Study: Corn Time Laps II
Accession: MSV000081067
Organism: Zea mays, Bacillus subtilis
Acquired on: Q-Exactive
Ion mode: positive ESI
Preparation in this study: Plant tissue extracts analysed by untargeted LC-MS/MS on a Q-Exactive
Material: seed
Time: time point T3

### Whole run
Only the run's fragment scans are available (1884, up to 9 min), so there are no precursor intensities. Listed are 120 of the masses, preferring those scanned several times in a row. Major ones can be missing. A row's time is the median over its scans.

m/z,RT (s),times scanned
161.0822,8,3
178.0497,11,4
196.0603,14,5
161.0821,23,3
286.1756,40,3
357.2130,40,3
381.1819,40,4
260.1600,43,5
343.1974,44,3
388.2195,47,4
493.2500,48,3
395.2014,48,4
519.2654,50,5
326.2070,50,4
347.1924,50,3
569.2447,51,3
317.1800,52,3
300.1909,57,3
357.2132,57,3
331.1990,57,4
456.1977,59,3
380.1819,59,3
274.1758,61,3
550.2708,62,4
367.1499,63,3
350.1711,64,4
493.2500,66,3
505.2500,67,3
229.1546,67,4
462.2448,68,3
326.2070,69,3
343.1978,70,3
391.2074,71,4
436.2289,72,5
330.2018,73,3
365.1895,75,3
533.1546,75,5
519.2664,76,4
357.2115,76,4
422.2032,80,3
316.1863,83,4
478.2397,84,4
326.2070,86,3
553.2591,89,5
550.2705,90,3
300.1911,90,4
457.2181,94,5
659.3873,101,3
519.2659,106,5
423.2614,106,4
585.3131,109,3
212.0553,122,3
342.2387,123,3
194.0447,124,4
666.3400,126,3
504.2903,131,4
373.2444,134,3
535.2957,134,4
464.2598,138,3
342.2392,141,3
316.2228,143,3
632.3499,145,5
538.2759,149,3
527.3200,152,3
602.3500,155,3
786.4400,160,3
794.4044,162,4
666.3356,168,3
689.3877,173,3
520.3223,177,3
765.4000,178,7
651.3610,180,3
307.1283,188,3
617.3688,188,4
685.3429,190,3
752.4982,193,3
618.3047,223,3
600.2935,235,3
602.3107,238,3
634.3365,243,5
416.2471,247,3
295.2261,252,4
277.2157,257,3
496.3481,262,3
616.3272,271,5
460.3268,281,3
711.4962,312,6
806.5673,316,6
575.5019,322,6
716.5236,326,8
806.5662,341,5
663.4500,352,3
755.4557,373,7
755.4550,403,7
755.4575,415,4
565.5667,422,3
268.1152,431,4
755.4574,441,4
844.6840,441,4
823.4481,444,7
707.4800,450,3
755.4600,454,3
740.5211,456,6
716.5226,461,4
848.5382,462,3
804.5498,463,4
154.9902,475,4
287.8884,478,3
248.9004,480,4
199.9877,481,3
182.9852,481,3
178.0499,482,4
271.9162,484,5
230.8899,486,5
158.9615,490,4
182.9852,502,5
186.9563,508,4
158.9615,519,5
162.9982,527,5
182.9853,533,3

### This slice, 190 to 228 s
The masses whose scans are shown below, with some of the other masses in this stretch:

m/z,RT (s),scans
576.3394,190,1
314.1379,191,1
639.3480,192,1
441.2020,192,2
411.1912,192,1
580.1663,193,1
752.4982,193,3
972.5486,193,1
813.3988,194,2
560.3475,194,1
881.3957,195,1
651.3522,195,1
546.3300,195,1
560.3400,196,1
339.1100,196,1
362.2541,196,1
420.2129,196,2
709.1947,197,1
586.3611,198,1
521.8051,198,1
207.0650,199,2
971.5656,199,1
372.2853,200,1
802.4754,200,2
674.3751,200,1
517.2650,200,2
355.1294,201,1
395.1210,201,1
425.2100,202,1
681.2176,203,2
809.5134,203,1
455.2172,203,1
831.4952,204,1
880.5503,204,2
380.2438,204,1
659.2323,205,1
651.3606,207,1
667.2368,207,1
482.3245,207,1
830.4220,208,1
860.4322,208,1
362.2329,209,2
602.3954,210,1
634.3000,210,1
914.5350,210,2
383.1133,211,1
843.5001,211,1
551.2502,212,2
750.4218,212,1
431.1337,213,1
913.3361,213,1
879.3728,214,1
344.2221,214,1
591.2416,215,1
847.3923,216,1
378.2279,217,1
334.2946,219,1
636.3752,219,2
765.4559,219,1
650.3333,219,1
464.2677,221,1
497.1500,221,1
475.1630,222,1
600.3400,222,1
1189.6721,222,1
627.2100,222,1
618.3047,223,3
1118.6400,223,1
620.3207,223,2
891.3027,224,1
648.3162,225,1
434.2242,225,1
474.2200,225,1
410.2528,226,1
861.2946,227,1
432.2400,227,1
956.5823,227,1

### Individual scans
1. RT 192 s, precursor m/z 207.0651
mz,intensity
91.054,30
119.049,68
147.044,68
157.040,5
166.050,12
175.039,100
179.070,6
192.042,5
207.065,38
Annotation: Composition C11H11O4+; not identified further. (p = 1.00). Likely class: Cinnamic acids and derivatives.
Peaks:
m/z 91.054 C7H7+
m/z 119.049 C8H7O+
m/z 147.044 C9H7O2+
m/z 175.039 C10H7O3+
m/z 179.070 C10H11O3+
m/z 207.065 C11H11O4+ (precursor)

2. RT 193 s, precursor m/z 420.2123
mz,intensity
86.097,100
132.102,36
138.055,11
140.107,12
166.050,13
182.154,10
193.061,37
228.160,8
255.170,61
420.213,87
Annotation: Ion formula probably C21H30N3O6+. (p = 0.51).
Peaks:
m/z 86.097 C5H12N+
m/z 132.102 C6H14NO2+
m/z 138.055 C7H8NO2+
m/z 140.107 C8H14NO+
m/z 166.050 C8H8NO3+
m/z 182.154 C11H20NO+
m/z 193.061 C9H9N2O3+
m/z 228.160 C12H22NO3+
m/z 255.170 C13H23N2O3+
m/z 420.213 C21H30N3O6+ (precursor)

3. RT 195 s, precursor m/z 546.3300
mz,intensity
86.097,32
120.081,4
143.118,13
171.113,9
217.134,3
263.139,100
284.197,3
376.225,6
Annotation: C28H44N5O6+; most likely C28H43N5O6 as [M+H]+. No structure assigned. (p = 0.86).
Peaks:
m/z 86.097 C5H12N+
m/z 120.081 C8H10N+
m/z 143.118 C7H15N2O+
m/z 171.113 C8H15N2O2+
m/z 263.139 C14H19N2O3+

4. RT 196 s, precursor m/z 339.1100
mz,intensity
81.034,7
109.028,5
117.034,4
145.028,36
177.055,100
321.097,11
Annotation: Tentatively HY-N2723, COc1cc(C=CC(=O)OCC2OC(O)C(O)C(O)C2O)ccc1O or a related isomer (C16H20O9, [M+H-H2O]+). (p = 0.51).
Candidates for C16H20O9 [M+H-H2O]+, with the chance of each:
HY-N2723, COc1cc(C=CC(=O)OCC2OC(O)C(O)C(O)C2O)ccc1O: 19%
Feruloyl Hexoside, COc1cc(C=CC(=O)OC2OC(CO)C(O)C(O)C2O)ccc1O: 14%
not listed: 67%
Peaks:
m/z 81.034 C5H5O+
m/z 109.028 C6H5O2+
m/z 145.028 C9H5O2+
m/z 177.055 C10H9O3+
m/z 321.097 C16H17O7+

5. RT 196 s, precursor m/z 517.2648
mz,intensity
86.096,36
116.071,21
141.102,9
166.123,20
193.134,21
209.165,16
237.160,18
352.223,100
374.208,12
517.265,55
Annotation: Fragments with one fitting formula: 116.071 C5H10NO2+, 86.096 C5H12N+. Commonly read as 86.096 (leucine or isoleucine immonium), though other structures fit.

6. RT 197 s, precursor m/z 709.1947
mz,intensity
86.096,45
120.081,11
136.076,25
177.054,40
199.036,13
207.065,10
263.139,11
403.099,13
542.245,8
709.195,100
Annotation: Fragments with one fitting formula: 120.081 C8H10N+, 86.096 C5H12N+. Commonly read as 120.081 (phenylalanine immonium), 86.096 (leucine or isoleucine immonium), though other structures fit.

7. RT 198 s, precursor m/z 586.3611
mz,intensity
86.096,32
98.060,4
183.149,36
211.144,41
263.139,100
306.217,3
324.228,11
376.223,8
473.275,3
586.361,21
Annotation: Tentatively CC(C)CC(N)C(=O)N1CCCC1C(=O)NC(CC(C)C)C(=O)N1CCCC1C(=O)NC(Cc1ccccc1)C(=O)O or a related isomer (C31H47N5O6, [M+H]+). (p = 0.52).
Candidates for C31H47N5O6 [M+H]+, with the chance of each:
CC(C)CC(N)C(=O)N1CCCC1C(=O)NC(CC(C)C)C(=O)N1CCCC1C(=O)NC(Cc1ccccc1)C(=O)O: 34%
not listed: 66%
Peaks:
m/z 86.096 C5H12N+
m/z 183.149 C10H19N2O+
m/z 211.144 C11H19N2O2+
m/z 263.139 C14H19N2O3+
m/z 324.228 C17H30N3O3+
m/z 376.223 C20H30N3O4+
m/z 586.361 C31H48N5O6+ (precursor)

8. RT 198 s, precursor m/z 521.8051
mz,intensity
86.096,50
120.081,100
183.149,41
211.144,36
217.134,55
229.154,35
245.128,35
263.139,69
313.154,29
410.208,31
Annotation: Fragments with one fitting formula: 120.081 C8H10N+, 86.096 C5H12N+. Commonly read as 120.081 (phenylalanine immonium), 86.096 (leucine or isoleucine immonium), though other structures fit.

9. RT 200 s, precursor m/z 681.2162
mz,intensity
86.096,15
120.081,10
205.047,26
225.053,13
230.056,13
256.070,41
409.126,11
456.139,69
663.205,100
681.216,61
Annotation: Mass differences fit H2O to 663.205. Fragments with one fitting formula: 120.081 C8H10N+, 86.096 C5H12N+. Tentative formulas, best first: C36H33N4O10+ 0.17.

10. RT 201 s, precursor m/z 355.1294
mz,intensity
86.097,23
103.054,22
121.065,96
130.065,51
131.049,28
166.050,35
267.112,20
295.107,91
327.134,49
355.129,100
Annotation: Ion formula probably C19H19N2O5+. (p = 0.51).
Peaks:
m/z 86.097 C5H12N+
m/z 103.054 C8H7+
m/z 121.065 C8H9O+
m/z 130.065 C9H8N+
m/z 131.049 C9H7O+
m/z 166.050 C8H8NO3+
m/z 267.112 C16H15N2O2+
m/z 295.107 C17H15N2O3+
m/z 327.134 C18H19N2O4+
m/z 355.129 C19H19N2O5+ (precursor)

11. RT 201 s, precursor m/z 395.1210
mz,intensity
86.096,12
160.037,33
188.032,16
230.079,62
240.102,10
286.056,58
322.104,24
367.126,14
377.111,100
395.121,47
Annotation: Mass differences fit H2O to 377.111, CO to 367.126. Tentative formulas, best first: C14H24N2O9P+ 0.59; C19H20N2NaO6+ 0.11. Top candidate: [M+H]+ of C14H23N2O9P. Assuming C14H24N2O9P+: peaks explained: 377.111 C14H22N2O8P+, 367.126 C13H24N2O8P+, 322.104 C12H21NO7P+, 230.079 C6H17NO6P+, 188.032 C3H11NO6P+, 160.037 C2H11NO5P+, 86.096 C5H12N+.

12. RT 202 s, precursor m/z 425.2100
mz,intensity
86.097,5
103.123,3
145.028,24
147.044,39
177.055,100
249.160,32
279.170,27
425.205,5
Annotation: C24H29N2O5+; most likely C24H28N2O5 as [M+H]+. No structure assigned. (p = 1.00).
Candidates for C24H28N2O5 [M+H]+, with the chance of each:
COc1cc(C=CC(=O)NCCCCCNC(=O)C=Cc2ccc(O)cc2)ccc1O (in silico): 22%
not listed: 78%
Peaks:
m/z 86.097 C5H12N+
m/z 145.028 C9H5O2+
m/z 147.044 C9H7O2+
m/z 177.055 C10H9O3+
m/z 249.160 C14H21N2O2+
m/z 279.170 C15H23N2O3+
m/z 425.205 C24H29N2O5+ (precursor)

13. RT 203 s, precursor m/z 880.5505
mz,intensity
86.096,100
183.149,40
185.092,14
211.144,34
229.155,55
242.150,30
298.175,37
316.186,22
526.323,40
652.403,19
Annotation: Ion formula probably C42H74N9O11+. (p = 0.57).
Peaks:
m/z 86.096 C5H12N+
m/z 183.149 C10H19N2O+
m/z 185.092 C8H13N2O3+
m/z 211.144 C11H19N2O2+
m/z 229.155 C11H21N2O3+
m/z 242.150 C11H20N3O3+

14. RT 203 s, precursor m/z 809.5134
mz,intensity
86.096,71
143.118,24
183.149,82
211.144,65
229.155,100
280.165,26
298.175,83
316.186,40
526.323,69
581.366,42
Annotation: Ion formula probably C39H69N8O10+. (p = 0.56).
Peaks:
m/z 86.096 C5H12N+
m/z 143.118 C7H15N2O+
m/z 183.149 C10H19N2O+
m/z 211.144 C11H19N2O2+
m/z 229.155 C11H21N2O3+
m/z 280.165 C14H22N3O3+
m/z 526.323 C25H44N5O7+

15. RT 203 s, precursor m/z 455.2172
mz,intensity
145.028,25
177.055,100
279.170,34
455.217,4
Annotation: C25H31N2O6+; most likely C25H30N2O6 as [M+H]+. No structure assigned. (p = 1.00).
Candidates for C25H30N2O6 [M+H]+, with the chance of each:
COc1cc(C=CC(=O)NCCCCCNC(=O)C=Cc2ccc(O)c(OC)c2)ccc1O (in silico): 21%
not listed: 79%
Peaks:
m/z 145.028 C9H5O2+
m/z 177.055 C10H9O3+
m/z 279.170 C15H23N2O3+
m/z 455.217 C25H31N2O6+ (precursor)

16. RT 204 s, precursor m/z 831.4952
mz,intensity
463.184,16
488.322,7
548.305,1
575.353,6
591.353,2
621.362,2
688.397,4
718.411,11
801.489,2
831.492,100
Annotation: Mass differences fit CH2O to 801.489.

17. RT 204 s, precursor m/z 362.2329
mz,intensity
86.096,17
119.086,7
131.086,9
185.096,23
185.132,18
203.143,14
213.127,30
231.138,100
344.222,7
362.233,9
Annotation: Composition C21H32NO4+; not identified further. (p = 1.00).
Peaks:
m/z 86.096 C5H12N+
m/z 119.086 C9H11+
m/z 131.086 C10H11+
m/z 185.096 C13H13O+
m/z 185.132 C14H17+
m/z 203.143 C14H19O+
m/z 213.127 C15H17O+
m/z 231.138 C15H19O2+
m/z 344.222 C21H30NO3+
m/z 362.233 C21H32NO4+ (precursor)

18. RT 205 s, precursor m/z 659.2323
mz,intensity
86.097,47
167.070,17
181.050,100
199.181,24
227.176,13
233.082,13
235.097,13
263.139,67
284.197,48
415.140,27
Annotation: Fragments with one fitting formula: 86.097 C5H12N+. Commonly read as 86.097 (leucine or isoleucine immonium), though other structures fit.

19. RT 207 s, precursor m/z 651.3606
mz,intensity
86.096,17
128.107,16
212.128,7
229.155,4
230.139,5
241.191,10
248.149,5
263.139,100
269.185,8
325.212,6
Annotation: Ion formula probably C32H51N4O10+. (p = 0.69).
Peaks:
m/z 86.096 C5H12N+
m/z 128.107 C7H14NO+
m/z 212.128 C11H18NO3+
m/z 230.139 C11H20NO4+
m/z 241.191 C13H25N2O2+
m/z 248.149 C11H22NO5+
m/z 263.139 C14H19N2O3+
m/z 269.185 C14H25N2O3+
m/z 325.212 C17H29N2O4+

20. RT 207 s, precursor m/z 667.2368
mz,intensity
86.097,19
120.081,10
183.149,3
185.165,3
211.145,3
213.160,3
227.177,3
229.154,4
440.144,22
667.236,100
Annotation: Fragments with one fitting formula: 120.081 C8H10N+, 86.097 C5H12N+. Commonly read as 120.081 (phenylalanine immonium), 86.097 (leucine or isoleucine immonium), though other structures fit.

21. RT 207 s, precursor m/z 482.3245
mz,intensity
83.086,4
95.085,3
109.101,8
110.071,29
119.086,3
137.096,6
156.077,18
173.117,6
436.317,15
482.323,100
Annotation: Ion formula probably C25H44N3O6+. A better scan would help confirm this. (p = 0.73).
Peaks:
m/z 83.086 C6H11+
m/z 95.085 C7H11+
m/z 109.101 C8H13+
m/z 110.071 C5H8N3+
m/z 119.086 C9H11+
m/z 137.096 C9H13O+
m/z 156.077 C6H10N3O2+
m/z 173.117 C9H17O3+
m/z 436.317 C24H42N3O4+
m/z 482.323 C25H44N3O6+ (precursor)

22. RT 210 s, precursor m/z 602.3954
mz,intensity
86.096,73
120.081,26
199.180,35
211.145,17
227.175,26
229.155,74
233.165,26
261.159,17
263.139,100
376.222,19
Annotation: Fragments with one fitting formula: 120.081 C8H10N+, 86.096 C5H12N+. Commonly read as 120.081 (phenylalanine immonium), 86.096 (leucine or isoleucine immonium), though other structures fit.

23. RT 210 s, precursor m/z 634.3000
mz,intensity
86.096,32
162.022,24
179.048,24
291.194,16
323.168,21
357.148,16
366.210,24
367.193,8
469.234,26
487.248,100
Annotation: C28H48N3O11S+; most likely C28H47N3O11S as [M+H]+. No structure assigned. (p = 0.80).
Peaks:
m/z 86.096 C5H12N+
m/z 162.022 C5H8NO3S+
m/z 291.194 C18H27O3+
m/z 487.248 C23H39N2O7S+

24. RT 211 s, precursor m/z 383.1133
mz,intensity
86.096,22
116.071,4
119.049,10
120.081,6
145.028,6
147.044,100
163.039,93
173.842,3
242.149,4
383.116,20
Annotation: Fragments with one fitting formula: 120.081 C8H10N+, 86.096 C5H12N+. Commonly read as 86.096 (leucine or isoleucine immonium), though other structures fit. Tentative formulas, best first: C22H15N4O3+ 0.22.

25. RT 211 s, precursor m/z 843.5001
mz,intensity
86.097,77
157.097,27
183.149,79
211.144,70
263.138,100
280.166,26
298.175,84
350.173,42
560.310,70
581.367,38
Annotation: Fragments with one fitting formula: 86.097 C5H12N+. Commonly read as 86.097 (leucine or isoleucine immonium), though other structures fit.

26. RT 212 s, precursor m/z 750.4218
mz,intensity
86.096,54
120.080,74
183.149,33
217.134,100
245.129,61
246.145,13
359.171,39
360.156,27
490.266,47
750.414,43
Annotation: Fragments with one fitting formula: 120.080 C8H10N+, 86.096 C5H12N+. Commonly read as 120.080 (phenylalanine immonium), 86.096 (leucine or isoleucine immonium), though other structures fit.

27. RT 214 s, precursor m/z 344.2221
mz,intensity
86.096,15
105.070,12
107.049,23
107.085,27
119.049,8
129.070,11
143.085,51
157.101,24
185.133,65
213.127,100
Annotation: Composition C21H30NO3+; not identified further. (p = 0.93).
Peaks:
m/z 86.096 C5H12N+
m/z 105.070 C8H9+
m/z 107.049 C7H7O+
m/z 107.085 C8H11+
m/z 119.049 C8H7O+
m/z 129.070 C10H9+
m/z 143.085 C11H11+
m/z 157.101 C12H13+
m/z 185.133 C14H17+
m/z 213.127 C15H17O+

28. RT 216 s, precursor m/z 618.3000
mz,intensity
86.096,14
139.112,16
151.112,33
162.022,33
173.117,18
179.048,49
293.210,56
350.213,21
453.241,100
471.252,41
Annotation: C28H48N3O10S+; most likely C28H47N3O10S as [M+H]+. No structure assigned. (p = 0.83).
Candidates for C28H47N3O10S [M+H]+, with the chance of each:
CCCCCC(O)C(C=CC(=O)CCCCCCCC(=O)O)SCC(NC(=O)CCC(N)C(=O)O)C(=O)NCC(=O)O (in silico): 11%
not listed: 89%
Peaks:
m/z 86.096 C5H12N+
m/z 139.112 C9H15O+
m/z 151.112 C10H15O+
m/z 162.022 C5H8NO3S+
m/z 173.117 C9H17O3+
m/z 293.210 C18H29O3+
m/z 350.213 C20H32NO2S+

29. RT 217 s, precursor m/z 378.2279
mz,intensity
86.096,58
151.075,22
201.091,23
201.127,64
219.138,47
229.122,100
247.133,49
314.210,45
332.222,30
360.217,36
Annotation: C21H32NO5+; most likely C21H31NO5 as [M+H]+. No structure assigned. (p = 0.97).
Peaks:
m/z 86.096 C5H12N+
m/z 151.075 C9H11O2+
m/z 201.091 C13H13O2+
m/z 201.127 C14H17O+
m/z 219.138 C14H19O2+
m/z 229.122 C15H17O2+
m/z 247.133 C15H19O3+
m/z 314.210 C20H28NO2+
m/z 332.222 C20H30NO3+
m/z 360.217 C21H30NO4+

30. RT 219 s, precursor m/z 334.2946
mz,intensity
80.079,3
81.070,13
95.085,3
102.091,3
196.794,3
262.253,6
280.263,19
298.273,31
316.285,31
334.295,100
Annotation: Ion formula probably C18H40NO4+. A better scan would help confirm this. (p = 0.88).
Peaks:
m/z 81.070 C6H9+
m/z 95.085 C7H11+
m/z 102.091 C5H12NO+
m/z 262.253 C18H32N+
m/z 280.263 C18H34NO+
m/z 298.273 C18H36NO2+
m/z 316.285 C18H38NO3+
m/z 334.295 C18H40NO4+ (precursor)

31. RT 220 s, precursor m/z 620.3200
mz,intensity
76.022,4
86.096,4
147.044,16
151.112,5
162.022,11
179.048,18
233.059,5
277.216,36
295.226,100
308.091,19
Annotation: Ion formula probably C28H50N3O10S+. (p = 0.88).
Peaks:
m/z 76.022 C2H6NS+
m/z 147.044 C9H7O2+
m/z 151.112 C10H15O+
m/z 162.022 C5H8NO3S+
m/z 277.216 C18H29O2+
m/z 295.226 C18H31O3+

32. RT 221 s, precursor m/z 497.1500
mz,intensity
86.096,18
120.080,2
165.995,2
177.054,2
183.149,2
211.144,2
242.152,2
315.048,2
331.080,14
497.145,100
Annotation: Fragments with one fitting formula: 120.080 C8H10N+, 86.096 C5H12N+. Commonly read as 86.096 (leucine or isoleucine immonium), though other structures fit.

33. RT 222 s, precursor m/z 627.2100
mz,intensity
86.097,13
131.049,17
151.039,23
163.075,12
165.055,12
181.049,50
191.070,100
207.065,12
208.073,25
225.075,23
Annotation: Fragments with one fitting formula: 86.097 C5H12N+.

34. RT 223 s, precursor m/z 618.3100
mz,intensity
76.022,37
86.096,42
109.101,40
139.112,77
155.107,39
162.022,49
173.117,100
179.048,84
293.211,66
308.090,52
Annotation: Fragments with one fitting formula: 109.101 C8H13+, 86.096 C5H12N+. Commonly read as 86.096 (leucine or isoleucine immonium), though other structures fit.

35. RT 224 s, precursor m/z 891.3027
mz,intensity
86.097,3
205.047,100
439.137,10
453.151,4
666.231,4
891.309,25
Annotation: C44H52NaO18+; most likely C44H52O18 as [M+Na]+. No structure assigned. (p = 0.79).
Candidates for C44H52O18 [M+Na]+, with the chance of each:
COc1cc(C(=O)C(CO)Oc2c(OC)cc(C3OCC4C(c5cc(OC)c(OC(CO)C(O)c6cc(OC)c(O)c(OC)c6)c(OC)c5)OCC34)cc2OC)cc(OC)c1O (in silico): 14%
COc1cc(C(=O)C(CO)Oc2c(OC)cc(C(O)C(CO)Oc3c(OC)cc(C4OCC5C(c6cc(OC)c(O)c(OC)c6)OCC45)cc3OC)cc2OC)cc(OC)c1O (in silico): 4%
not listed: 82%
Peaks:
m/z 205.047 C9H10NaO4+
m/z 891.309 C44H52NaO18+ (precursor)

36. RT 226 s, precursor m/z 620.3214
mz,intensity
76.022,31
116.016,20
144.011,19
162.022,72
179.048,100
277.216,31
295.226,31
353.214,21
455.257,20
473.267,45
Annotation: C28H50N3O10S+; most likely C28H49N3O10S as [M+H]+. No structure assigned. (p = 0.84).
Candidates for C28H49N3O10S [M+H]+, with the chance of each:
CCCCCC(O)C(CC(=O)CCCCCCCCC(=O)O)SCC(NC(=O)CCC(N)C(=O)O)C(=O)NCC(=O)O (in silico): 11%
CCCCCCC(=O)CC(SCC(NC(=O)CCC(N)C(=O)O)C(=O)NCC(=O)O)C(O)CCCCCCCC(=O)O (in silico): 3%
not listed: 86%
Peaks:
m/z 76.022 C2H6NS+
m/z 116.016 C4H6NOS+
m/z 144.011 C5H6NO2S+
m/z 162.022 C5H8NO3S+
m/z 277.216 C18H29O2+
m/z 295.226 C18H31O3+
m/z 353.214 C20H33O3S+

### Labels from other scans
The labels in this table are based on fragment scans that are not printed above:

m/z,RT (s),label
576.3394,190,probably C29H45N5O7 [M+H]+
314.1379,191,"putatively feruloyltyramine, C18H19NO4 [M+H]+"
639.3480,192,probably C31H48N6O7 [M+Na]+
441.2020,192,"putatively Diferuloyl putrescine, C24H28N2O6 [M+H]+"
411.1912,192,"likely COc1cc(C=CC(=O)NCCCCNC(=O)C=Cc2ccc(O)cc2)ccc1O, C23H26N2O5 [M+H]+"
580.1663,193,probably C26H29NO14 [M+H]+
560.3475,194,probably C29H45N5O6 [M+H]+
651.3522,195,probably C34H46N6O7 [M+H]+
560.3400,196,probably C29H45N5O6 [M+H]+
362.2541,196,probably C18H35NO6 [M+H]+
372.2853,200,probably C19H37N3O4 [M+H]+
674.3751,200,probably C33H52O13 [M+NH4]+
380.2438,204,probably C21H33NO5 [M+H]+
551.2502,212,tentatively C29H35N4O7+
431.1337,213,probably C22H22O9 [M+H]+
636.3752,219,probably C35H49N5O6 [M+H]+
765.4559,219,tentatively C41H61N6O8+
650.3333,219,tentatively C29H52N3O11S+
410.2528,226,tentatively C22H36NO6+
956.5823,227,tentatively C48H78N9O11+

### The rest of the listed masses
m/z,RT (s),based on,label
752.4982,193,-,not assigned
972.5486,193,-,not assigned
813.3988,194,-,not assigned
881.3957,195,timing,probably [2M+H]+ of the molecule that gives 441.2020 (putatively Diferuloyl putrescine)
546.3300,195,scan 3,probably C28H43N5O6 [M+H]+
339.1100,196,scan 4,"tentatively HY-N2723 or an isomer, C16H20O9 [M+H-H2O]+"
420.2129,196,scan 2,tentatively C21H30N3O6+
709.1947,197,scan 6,not assigned
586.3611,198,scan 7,"tentatively CC(C)CC(N)C(=O)N1CCCC1C(=O)NC(CC(C)C)C(=O)N1CCCC1C(=O)NC(Cc1ccccc1)C(=O)O or an isomer, C31H47N5O6 [M+H]+"
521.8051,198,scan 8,not assigned
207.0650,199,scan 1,C11H11O4+
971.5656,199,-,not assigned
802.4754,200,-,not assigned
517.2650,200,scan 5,not assigned
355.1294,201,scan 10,tentatively C19H19N2O5+
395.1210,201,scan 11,not assigned
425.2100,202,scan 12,probably C24H28N2O5 [M+H]+
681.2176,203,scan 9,not assigned
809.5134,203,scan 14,tentatively C39H69N8O10+
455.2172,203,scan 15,probably C25H30N2O6 [M+H]+
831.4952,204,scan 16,not assigned
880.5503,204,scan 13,tentatively C42H74N9O11+
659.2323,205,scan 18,not assigned
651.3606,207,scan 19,tentatively C32H51N4O10+
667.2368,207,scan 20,not assigned
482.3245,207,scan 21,tentatively C25H44N3O6+
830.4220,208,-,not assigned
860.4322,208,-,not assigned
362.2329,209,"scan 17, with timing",probably [M+H-H2O]+ of the molecule that gives 380.2438 (C21H33NO5)
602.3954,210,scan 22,not assigned
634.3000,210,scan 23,probably C28H47N3O11S [M+H]+
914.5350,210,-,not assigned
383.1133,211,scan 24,not assigned
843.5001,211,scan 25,not assigned
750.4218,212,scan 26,not assigned
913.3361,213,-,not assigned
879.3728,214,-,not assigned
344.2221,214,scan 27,C21H30NO3+
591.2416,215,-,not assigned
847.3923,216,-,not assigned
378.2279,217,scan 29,probably C21H31NO5 [M+H]+
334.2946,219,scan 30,tentatively C18H40NO4+
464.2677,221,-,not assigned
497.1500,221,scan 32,not assigned
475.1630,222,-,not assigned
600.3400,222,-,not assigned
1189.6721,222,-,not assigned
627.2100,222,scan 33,not assigned
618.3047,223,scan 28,probably C28H47N3O10S [M+H]+
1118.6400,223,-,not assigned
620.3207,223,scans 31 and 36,probably C28H49N3O10S [M+H]+
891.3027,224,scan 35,probably C44H52O18 [M+Na]+
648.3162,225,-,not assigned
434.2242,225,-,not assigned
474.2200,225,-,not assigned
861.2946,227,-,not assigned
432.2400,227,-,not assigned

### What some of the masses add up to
- At 192 s, 2 masses probably come from one molecule, putatively Diferuloyl putrescine (C24H28N2O6): 441.2020 [M+H]+ and 881.3957 [2M+H]+.
- At 204 s, 2 masses probably come from one molecule, C21H33NO5: 380.2438 [M+H]+ and 362.2329 [M+H-H2O]+.